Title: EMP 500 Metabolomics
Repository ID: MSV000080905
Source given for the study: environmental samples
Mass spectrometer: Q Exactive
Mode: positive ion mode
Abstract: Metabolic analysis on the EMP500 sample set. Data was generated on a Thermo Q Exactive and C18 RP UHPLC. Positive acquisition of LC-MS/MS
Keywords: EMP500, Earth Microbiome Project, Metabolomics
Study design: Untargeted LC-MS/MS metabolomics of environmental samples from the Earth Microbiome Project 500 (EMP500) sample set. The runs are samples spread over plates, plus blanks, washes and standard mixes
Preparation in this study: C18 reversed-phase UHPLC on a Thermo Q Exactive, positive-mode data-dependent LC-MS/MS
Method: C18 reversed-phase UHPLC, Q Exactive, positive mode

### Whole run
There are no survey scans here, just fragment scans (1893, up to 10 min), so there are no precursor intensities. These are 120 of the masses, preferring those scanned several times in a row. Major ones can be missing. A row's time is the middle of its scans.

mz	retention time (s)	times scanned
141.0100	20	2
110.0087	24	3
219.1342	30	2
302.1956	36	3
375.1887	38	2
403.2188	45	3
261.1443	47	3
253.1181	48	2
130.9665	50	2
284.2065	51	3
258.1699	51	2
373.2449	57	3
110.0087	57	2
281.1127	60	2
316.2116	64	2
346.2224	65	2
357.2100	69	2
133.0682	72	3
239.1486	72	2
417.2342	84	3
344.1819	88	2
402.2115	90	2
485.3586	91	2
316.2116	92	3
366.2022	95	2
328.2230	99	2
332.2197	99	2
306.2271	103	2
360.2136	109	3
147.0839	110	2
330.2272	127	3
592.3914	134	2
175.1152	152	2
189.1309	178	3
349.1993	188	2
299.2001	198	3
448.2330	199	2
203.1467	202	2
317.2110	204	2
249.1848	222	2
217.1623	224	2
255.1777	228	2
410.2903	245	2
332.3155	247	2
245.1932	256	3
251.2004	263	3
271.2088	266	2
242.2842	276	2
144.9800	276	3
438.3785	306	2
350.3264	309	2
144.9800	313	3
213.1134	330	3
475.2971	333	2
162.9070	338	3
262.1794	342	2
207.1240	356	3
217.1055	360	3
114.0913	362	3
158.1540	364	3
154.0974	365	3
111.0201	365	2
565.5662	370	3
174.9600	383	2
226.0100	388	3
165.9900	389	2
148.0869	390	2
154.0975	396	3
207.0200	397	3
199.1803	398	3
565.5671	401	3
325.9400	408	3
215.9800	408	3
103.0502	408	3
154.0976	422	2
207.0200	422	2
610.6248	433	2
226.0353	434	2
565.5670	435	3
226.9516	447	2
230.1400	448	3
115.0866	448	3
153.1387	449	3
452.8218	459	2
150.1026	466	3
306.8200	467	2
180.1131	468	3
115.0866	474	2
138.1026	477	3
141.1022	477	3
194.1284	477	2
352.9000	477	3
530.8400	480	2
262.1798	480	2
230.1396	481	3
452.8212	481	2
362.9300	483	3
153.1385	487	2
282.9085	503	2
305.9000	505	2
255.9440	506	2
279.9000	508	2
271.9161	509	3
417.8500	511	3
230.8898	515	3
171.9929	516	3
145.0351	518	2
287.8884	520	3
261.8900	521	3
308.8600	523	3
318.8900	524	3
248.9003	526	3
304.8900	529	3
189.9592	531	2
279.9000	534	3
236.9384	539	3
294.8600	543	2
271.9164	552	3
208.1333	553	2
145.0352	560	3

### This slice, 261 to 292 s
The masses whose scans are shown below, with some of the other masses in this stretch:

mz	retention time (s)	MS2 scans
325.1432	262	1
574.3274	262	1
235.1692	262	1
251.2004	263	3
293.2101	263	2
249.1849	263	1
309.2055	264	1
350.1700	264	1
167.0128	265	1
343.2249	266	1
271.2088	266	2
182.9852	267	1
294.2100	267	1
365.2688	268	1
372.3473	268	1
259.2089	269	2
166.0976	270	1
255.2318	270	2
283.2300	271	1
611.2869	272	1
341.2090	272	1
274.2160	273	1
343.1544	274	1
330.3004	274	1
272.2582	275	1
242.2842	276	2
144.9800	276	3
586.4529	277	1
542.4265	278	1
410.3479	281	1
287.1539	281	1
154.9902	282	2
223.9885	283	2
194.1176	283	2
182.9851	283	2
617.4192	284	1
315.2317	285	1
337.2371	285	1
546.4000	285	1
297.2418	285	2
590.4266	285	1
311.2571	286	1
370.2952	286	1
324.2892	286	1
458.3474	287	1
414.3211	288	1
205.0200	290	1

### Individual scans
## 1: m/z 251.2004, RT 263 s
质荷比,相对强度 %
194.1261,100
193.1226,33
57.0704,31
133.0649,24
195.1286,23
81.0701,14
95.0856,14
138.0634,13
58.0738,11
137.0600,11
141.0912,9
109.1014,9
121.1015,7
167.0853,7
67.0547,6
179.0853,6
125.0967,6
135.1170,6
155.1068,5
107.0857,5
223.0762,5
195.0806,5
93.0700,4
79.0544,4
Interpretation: Ion formula probably C16H27O2+.

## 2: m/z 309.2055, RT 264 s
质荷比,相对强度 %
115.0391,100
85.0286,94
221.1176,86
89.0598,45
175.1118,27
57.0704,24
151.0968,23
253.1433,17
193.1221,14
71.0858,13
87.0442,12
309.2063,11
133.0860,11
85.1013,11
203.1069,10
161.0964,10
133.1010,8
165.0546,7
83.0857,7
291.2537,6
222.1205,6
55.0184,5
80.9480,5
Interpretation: C18H29O4+; most likely C18H28O4 as [M+H]+. No structure assigned. Confidence 0.84.
Fragment ions: 309.2063: C18H29O4+ precursor; 253.1433: C14H21O4+ (C4H8 lost); 221.1176: C13H17O3+ (C5H12O lost); 193.1221: C12H17O2+; 175.1118: C12H15O+; 165.0546: C9H9O3+; 161.0964: C11H13O+; 151.0968: C6H15O4+; 133.1010: C10H13+; 115.0391: C5H7O3+; 87.0442: C4H7O2+; 85.1013: C6H13+; 85.0286: C4H5O2+; 83.0857: C6H11+; 71.0858: C5H11+; 57.0704: C4H9+; 55.0184: C3H3O+

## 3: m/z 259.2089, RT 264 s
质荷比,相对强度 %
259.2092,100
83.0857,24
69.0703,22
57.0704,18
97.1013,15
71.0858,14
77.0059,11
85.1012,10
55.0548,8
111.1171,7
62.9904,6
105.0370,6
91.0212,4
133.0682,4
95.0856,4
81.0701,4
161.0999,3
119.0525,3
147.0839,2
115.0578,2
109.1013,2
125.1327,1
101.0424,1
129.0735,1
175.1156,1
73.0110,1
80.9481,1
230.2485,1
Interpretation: Ion formula probably C15H31OS+. Confidence 0.59.
Fragment ions: 259.2092: C15H31OS+ precursor; 175.1156: C9H19OS+ (C6H12 lost); 161.0999: C8H17OS+ (C7H14 lost); 147.0839: C7H15OS+; 133.0682: C6H13OS+; 129.0735: C7H13S+; 125.1327: C9H17+; 119.0525: C5H11OS+; 115.0578: C6H11S+; 111.1171: C8H15+; 109.1013: C8H13+; 105.0370: C4H9OS+; 101.0424: C5H9S+; 97.1013: C7H13+; 95.0856: C7H11+; 91.0212: C3H7OS+; 85.1012: C6H13+; 83.0857: C6H11+; 81.0701: C6H9+; 77.0059: C2H5OS+; 73.0110: C3H5S+; 71.0858: C5H11+; 69.0703: C5H9+; 62.9904: CH3OS+; 57.0704: C4H9+; 55.0548: C4H7+
Ranked candidates for C15H30OS [M+H]+: 10% 1-sulfinylpentadecane, CCCCCCCCCCCCCCC=S=O; 90% none of these

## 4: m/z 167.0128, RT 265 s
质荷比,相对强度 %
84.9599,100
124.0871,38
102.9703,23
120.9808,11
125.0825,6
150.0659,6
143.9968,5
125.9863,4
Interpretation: Probably not a sample metabolite as such: calcium adduct ion, CaC5H7N2O2+. Confidence 0.89.

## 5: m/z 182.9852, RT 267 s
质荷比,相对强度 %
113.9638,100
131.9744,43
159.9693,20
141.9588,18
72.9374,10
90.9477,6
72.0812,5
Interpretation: Reads as inorganic or metal-containing ion. Confidence 0.80.

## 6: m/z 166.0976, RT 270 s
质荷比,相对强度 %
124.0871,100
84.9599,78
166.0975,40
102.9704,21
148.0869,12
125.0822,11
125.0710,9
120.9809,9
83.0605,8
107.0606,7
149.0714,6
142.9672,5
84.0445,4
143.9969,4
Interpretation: Ion formula probably C8H12N3O+. Confidence 0.68.
Fragment ions: 166.0975: C8H12N3O+ precursor; 149.0714: C8H9N2O+ (NH3 lost); 148.0869: C8H10N3+ (H2O lost); 125.0710: C6H9N2O+ (C2H3N lost); 124.0871: C6H10N3+ (C2H2O lost); 107.0606: C6H7N2+ (C2H5NO lost); 84.0445: C4H6NO+ (C4H6N2 lost); 83.0605: C4H7N2+ (C4H5NO lost)
Ranked candidates for C8H11N3O [M+H]+: 4% N-(4,6-dimethylpyrimidin-2-yl)acetamide, CC(=O)Nc1nc(C)cc(C)n1; 3% 1-(4,6-dimethyl-1,3,5-triazin-2-yl)propan-2-one, CC(=O)Cc1nc(C)nc(C)n1; 3% N-(2,6-dimethylpyrimidin-4-yl)acetamide, CC(=O)Nc1cc(C)nc(C)n1 (in silico); 90% none of these

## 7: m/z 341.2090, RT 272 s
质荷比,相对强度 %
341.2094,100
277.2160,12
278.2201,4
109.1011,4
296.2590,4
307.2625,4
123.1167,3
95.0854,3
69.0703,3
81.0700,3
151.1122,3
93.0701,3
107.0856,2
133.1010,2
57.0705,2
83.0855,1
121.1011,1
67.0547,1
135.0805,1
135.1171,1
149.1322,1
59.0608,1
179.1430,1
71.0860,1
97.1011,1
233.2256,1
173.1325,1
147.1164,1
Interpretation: C20H30NaO3+; most likely C20H30O3 as [M+Na]+. No structure assigned. Confidence 0.75.
Fragment ions: 341.2094: C20H30NaO3+ precursor; 277.2160: C18H29O2+ (C2HNaO lost); 179.1430: C12H19O+; 173.1325: C13H17+; 151.1122: C10H15O+; 149.1322: C11H17+; 147.1164: C11H15+; 135.1171: C10H15+; 135.0805: C9H11O+; 133.1010: C10H13+; 123.1167: C9H15+; 121.1011: C9H13+; 109.1011: C8H13+; 107.0856: C8H11+; 97.1011: C7H13+; 95.0854: C7H11+; 93.0701: C7H9+; 83.0855: C6H11+; 81.0700: C6H9+; 71.0860: C5H11+; 69.0703: C5H9+; 67.0547: C5H7+; 57.0705: C4H9+

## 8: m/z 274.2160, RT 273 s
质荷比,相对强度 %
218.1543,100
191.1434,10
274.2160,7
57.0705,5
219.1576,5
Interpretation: Composition C18H28NO+; not identified further. Confidence 0.99.
Fragment ions: 274.2160: C18H28NO+ precursor; 218.1543: C14H20NO+ (C4H8 lost); 191.1434: C13H19O+ (C5H9N lost); 57.0705: C4H9+

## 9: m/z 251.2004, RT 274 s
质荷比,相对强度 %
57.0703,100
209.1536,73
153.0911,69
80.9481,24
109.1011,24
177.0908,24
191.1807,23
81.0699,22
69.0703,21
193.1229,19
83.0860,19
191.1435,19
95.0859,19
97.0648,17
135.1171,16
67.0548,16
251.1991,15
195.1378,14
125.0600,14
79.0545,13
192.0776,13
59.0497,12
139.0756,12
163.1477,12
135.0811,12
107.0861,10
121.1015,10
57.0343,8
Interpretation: C16H27O2+; most likely C16H26O2 as [M+H]+. No structure assigned. Confidence 0.85.
Fragment ions: 251.1991: C16H27O2+ precursor; 209.1536: C13H21O2+ (C3H6 lost); 195.1378: C12H19O2+ (C4H8 lost); 193.1229: C12H17O2+ (C4H10 lost); 191.1807: C14H23+ (C2H4O2 lost); 191.1435: C13H19O+ (C3H8O lost); 163.1477: C12H19+ (C4H8O2 lost); 153.0911: C9H13O2+ (C7H14 lost); 139.0756: C8H11O2+; 135.1171: C10H15+; 135.0811: C9H11O+; 125.0600: C7H9O2+; 121.1015: C9H13+; 109.1011: C8H13+; 107.0861: C8H11+; 97.0648: C6H9O+; 95.0859: C7H11+; 83.0860: C6H11+; 81.0699: C6H9+; 79.0545: C6H7+; 69.0703: C5H9+; 67.0548: C5H7+; 59.0497: C3H7O+; 57.0703: C4H9+; 57.0343: C3H5O+
Ranked candidates for C16H26O2 [M+H]+: 17% Sclareolide, CC1(C)CCCC2(C)C1CCC1(C)OC(=O)CC12; 83% none of these

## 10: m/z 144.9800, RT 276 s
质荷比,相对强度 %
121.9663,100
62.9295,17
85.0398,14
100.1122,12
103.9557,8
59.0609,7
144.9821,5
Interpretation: Formula: undetermined. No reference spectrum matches.

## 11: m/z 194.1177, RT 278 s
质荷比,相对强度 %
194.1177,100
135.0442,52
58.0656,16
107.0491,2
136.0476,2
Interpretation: C11H16NO2+; most likely C11H16NO2 as [M]+. No structure assigned. Confidence 0.88.
Fragment ions: 194.1177: C11H16NO2+ precursor; 135.0442: C8H7O2+ (C3H9N lost); 107.0491: C7H7O+ (C4H9NO lost); 58.0656: C3H8N+
Ranked candidates for C11H16NO2 [M]+: 57% (4-carboxyphenyl)methyl-trimethylazanium, C[N+](C)(C)Cc1ccc(C(=O)O)cc1; 6% (3-carboxyphenyl)methyl-trimethylazanium, C[N+](C)(C)Cc1cccc(C(=O)O)c1; 37% none of these

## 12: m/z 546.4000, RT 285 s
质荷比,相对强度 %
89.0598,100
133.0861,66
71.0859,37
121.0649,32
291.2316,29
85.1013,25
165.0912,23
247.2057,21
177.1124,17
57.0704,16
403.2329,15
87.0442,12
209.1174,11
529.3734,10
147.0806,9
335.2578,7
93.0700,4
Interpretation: [M+NH4]+ of C29H52O8; a weak lead is CCCCCCCCCc1ccc(OCCOCCOCCOCCOCCOCCOCCO)cc1 or something close to it. Confidence 0.52.
Fragment ions: 529.3734: C29H53O8+ (NH3 lost); 403.2329: C20H35O8+; 291.2316: C19H31O2+; 247.2057: C17H27O+; 209.1174: C12H17O3+; 165.0912: C10H13O2+; 147.0806: C10H11O+; 121.0649: C8H9O+; 93.0700: C7H9+; 87.0442: C4H7O2+; 85.1013: C6H13+; 71.0859: C5H11+; 57.0704: C4H9+
Ranked candidates for C29H52O8 [M+NH4]+: 22% CCCCCCCCCc1ccc(OCCOCCOCCOCCOCCOCCOCCO)cc1; 18% CCCCCCC(C)(C)c1ccc(OCCOCCOCCOCCOCCOCCOCCO)cc1; 60% none of these

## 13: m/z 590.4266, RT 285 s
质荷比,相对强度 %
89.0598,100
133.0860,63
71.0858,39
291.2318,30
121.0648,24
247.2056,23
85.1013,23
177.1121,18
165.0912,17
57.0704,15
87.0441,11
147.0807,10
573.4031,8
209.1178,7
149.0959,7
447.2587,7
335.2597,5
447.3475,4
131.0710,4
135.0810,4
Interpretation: [M+NH4]+ of C31H56O9; a weak lead is CCCCCCCCCc1ccc(OCCOCCOCCOCCOCCOCCOCCOCCO)cc1 or something close to it. Confidence 0.52.
Fragment ions: 573.4031: C31H57O9+ (NH3 lost); 447.3475: C28H47O4+; 447.2587: C22H39O9+; 291.2318: C19H31O2+; 247.2056: C17H27O+; 209.1178: C12H17O3+; 165.0912: C10H13O2+; 149.0959: C10H13O+; 147.0807: C10H11O+; 135.0810: C9H11O+; 131.0710: C6H11O3+; 121.0648: C8H9O+; 87.0441: C4H7O2+; 85.1013: C6H13+; 71.0858: C5H11+; 57.0704: C4H9+
Ranked candidates for C31H56O9 [M+NH4]+: 30% CCCCCCCCCc1ccc(OCCOCCOCCOCCOCCOCCOCCOCCO)cc1; 20% CCCCCCC(C)(C)c1ccc(OCCOCCOCCOCCOCCOCCOCCOCCO)cc1; 50% none of these

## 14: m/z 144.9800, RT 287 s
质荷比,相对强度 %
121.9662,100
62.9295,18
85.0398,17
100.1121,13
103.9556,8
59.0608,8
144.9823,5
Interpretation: Formula: undetermined. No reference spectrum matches.

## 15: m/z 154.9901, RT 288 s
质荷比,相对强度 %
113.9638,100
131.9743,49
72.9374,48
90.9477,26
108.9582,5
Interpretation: Reads as inorganic or metal-containing ion. Confidence 0.80.

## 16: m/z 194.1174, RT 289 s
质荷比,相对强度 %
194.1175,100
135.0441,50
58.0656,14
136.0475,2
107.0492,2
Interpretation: C11H16NO2+; most likely C11H16NO2 as [M]+. No structure assigned. Confidence 0.88.
Fragment ions: 194.1175: C11H16NO2+ precursor; 135.0441: C8H7O2+ (C3H9N lost); 107.0492: C7H7O+ (C4H9NO lost); 58.0656: C3H8N+
Ranked candidates for C11H16NO2 [M]+: 57% (4-carboxyphenyl)methyl-trimethylazanium, C[N+](C)(C)Cc1ccc(C(=O)O)cc1; 6% (3-carboxyphenyl)methyl-trimethylazanium, C[N+](C)(C)Cc1cccc(C(=O)O)c1; 37% none of these

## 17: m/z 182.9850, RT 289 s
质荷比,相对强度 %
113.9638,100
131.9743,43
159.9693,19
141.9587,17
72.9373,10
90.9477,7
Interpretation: Reads as inorganic or metal-containing ion. Confidence 0.80.

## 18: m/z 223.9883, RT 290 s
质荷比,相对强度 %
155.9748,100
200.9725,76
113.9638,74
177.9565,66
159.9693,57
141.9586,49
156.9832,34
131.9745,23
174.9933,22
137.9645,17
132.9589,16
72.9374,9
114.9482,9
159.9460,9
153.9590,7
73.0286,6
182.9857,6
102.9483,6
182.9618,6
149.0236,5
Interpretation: Reads as inorganic or metal-containing ion. Confidence 0.80.

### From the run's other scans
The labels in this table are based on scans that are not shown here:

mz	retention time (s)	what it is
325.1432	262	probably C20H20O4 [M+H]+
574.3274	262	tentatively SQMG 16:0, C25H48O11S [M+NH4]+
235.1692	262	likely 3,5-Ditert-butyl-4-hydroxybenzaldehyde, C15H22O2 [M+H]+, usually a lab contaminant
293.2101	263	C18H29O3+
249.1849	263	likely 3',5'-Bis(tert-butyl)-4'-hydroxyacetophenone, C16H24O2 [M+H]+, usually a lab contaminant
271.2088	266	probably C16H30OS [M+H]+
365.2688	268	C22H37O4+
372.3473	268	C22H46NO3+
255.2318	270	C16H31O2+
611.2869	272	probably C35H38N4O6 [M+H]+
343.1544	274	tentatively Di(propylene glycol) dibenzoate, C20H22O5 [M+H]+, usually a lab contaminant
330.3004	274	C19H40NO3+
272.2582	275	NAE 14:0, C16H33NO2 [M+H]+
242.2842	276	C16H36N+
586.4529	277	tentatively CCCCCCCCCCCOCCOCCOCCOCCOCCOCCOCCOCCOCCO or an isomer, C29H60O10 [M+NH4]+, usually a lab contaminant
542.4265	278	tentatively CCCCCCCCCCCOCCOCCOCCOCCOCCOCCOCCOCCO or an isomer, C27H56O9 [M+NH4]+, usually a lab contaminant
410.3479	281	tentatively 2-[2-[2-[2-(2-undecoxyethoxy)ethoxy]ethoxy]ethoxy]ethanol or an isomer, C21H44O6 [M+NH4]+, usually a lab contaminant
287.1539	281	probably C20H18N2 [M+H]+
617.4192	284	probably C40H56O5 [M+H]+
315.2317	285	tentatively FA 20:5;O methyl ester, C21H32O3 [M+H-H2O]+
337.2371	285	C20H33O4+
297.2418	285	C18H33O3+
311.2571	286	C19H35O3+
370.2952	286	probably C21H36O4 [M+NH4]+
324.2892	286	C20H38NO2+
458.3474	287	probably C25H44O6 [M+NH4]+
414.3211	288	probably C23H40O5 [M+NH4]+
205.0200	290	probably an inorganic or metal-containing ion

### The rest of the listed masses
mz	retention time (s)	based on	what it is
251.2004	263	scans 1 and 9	probably C16H26O2 [M+H]+
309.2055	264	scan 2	probably C18H28O4 [M+H]+
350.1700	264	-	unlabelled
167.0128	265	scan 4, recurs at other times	probably a calcium adduct ion (perhaps background, or a peak's tail)
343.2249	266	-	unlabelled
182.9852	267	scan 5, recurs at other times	probably an inorganic or metal-containing ion (perhaps background, or a peak's tail)
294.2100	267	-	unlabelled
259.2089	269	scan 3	tentatively C15H31OS+
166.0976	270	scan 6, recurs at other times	tentatively C8H12N3O+ (perhaps background, or a peak's tail)
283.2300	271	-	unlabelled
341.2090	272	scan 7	probably C20H30O3 [M+Na]+
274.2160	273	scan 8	C18H28NO+
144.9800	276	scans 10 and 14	unlabelled
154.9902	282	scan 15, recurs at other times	probably an inorganic or metal-containing ion (perhaps background, or a peak's tail)
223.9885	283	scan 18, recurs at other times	probably an inorganic or metal-containing ion (perhaps background, or a peak's tail)
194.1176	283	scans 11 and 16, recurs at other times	probably C11H16NO2 [M]+ (perhaps background, or a peak's tail)
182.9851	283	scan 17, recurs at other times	probably an inorganic or metal-containing ion (perhaps background, or a peak's tail)
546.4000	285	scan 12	tentatively CCCCCCCCCc1ccc(OCCOCCOCCOCCOCCOCCOCCO)cc1 or an isomer, C29H52O8 [M+NH4]+, usually a lab contaminant
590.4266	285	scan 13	tentatively CCCCCCCCCc1ccc(OCCOCCOCCOCCOCCOCCOCCOCCO)cc1 or an isomer, C31H56O9 [M+NH4]+, usually a lab contaminant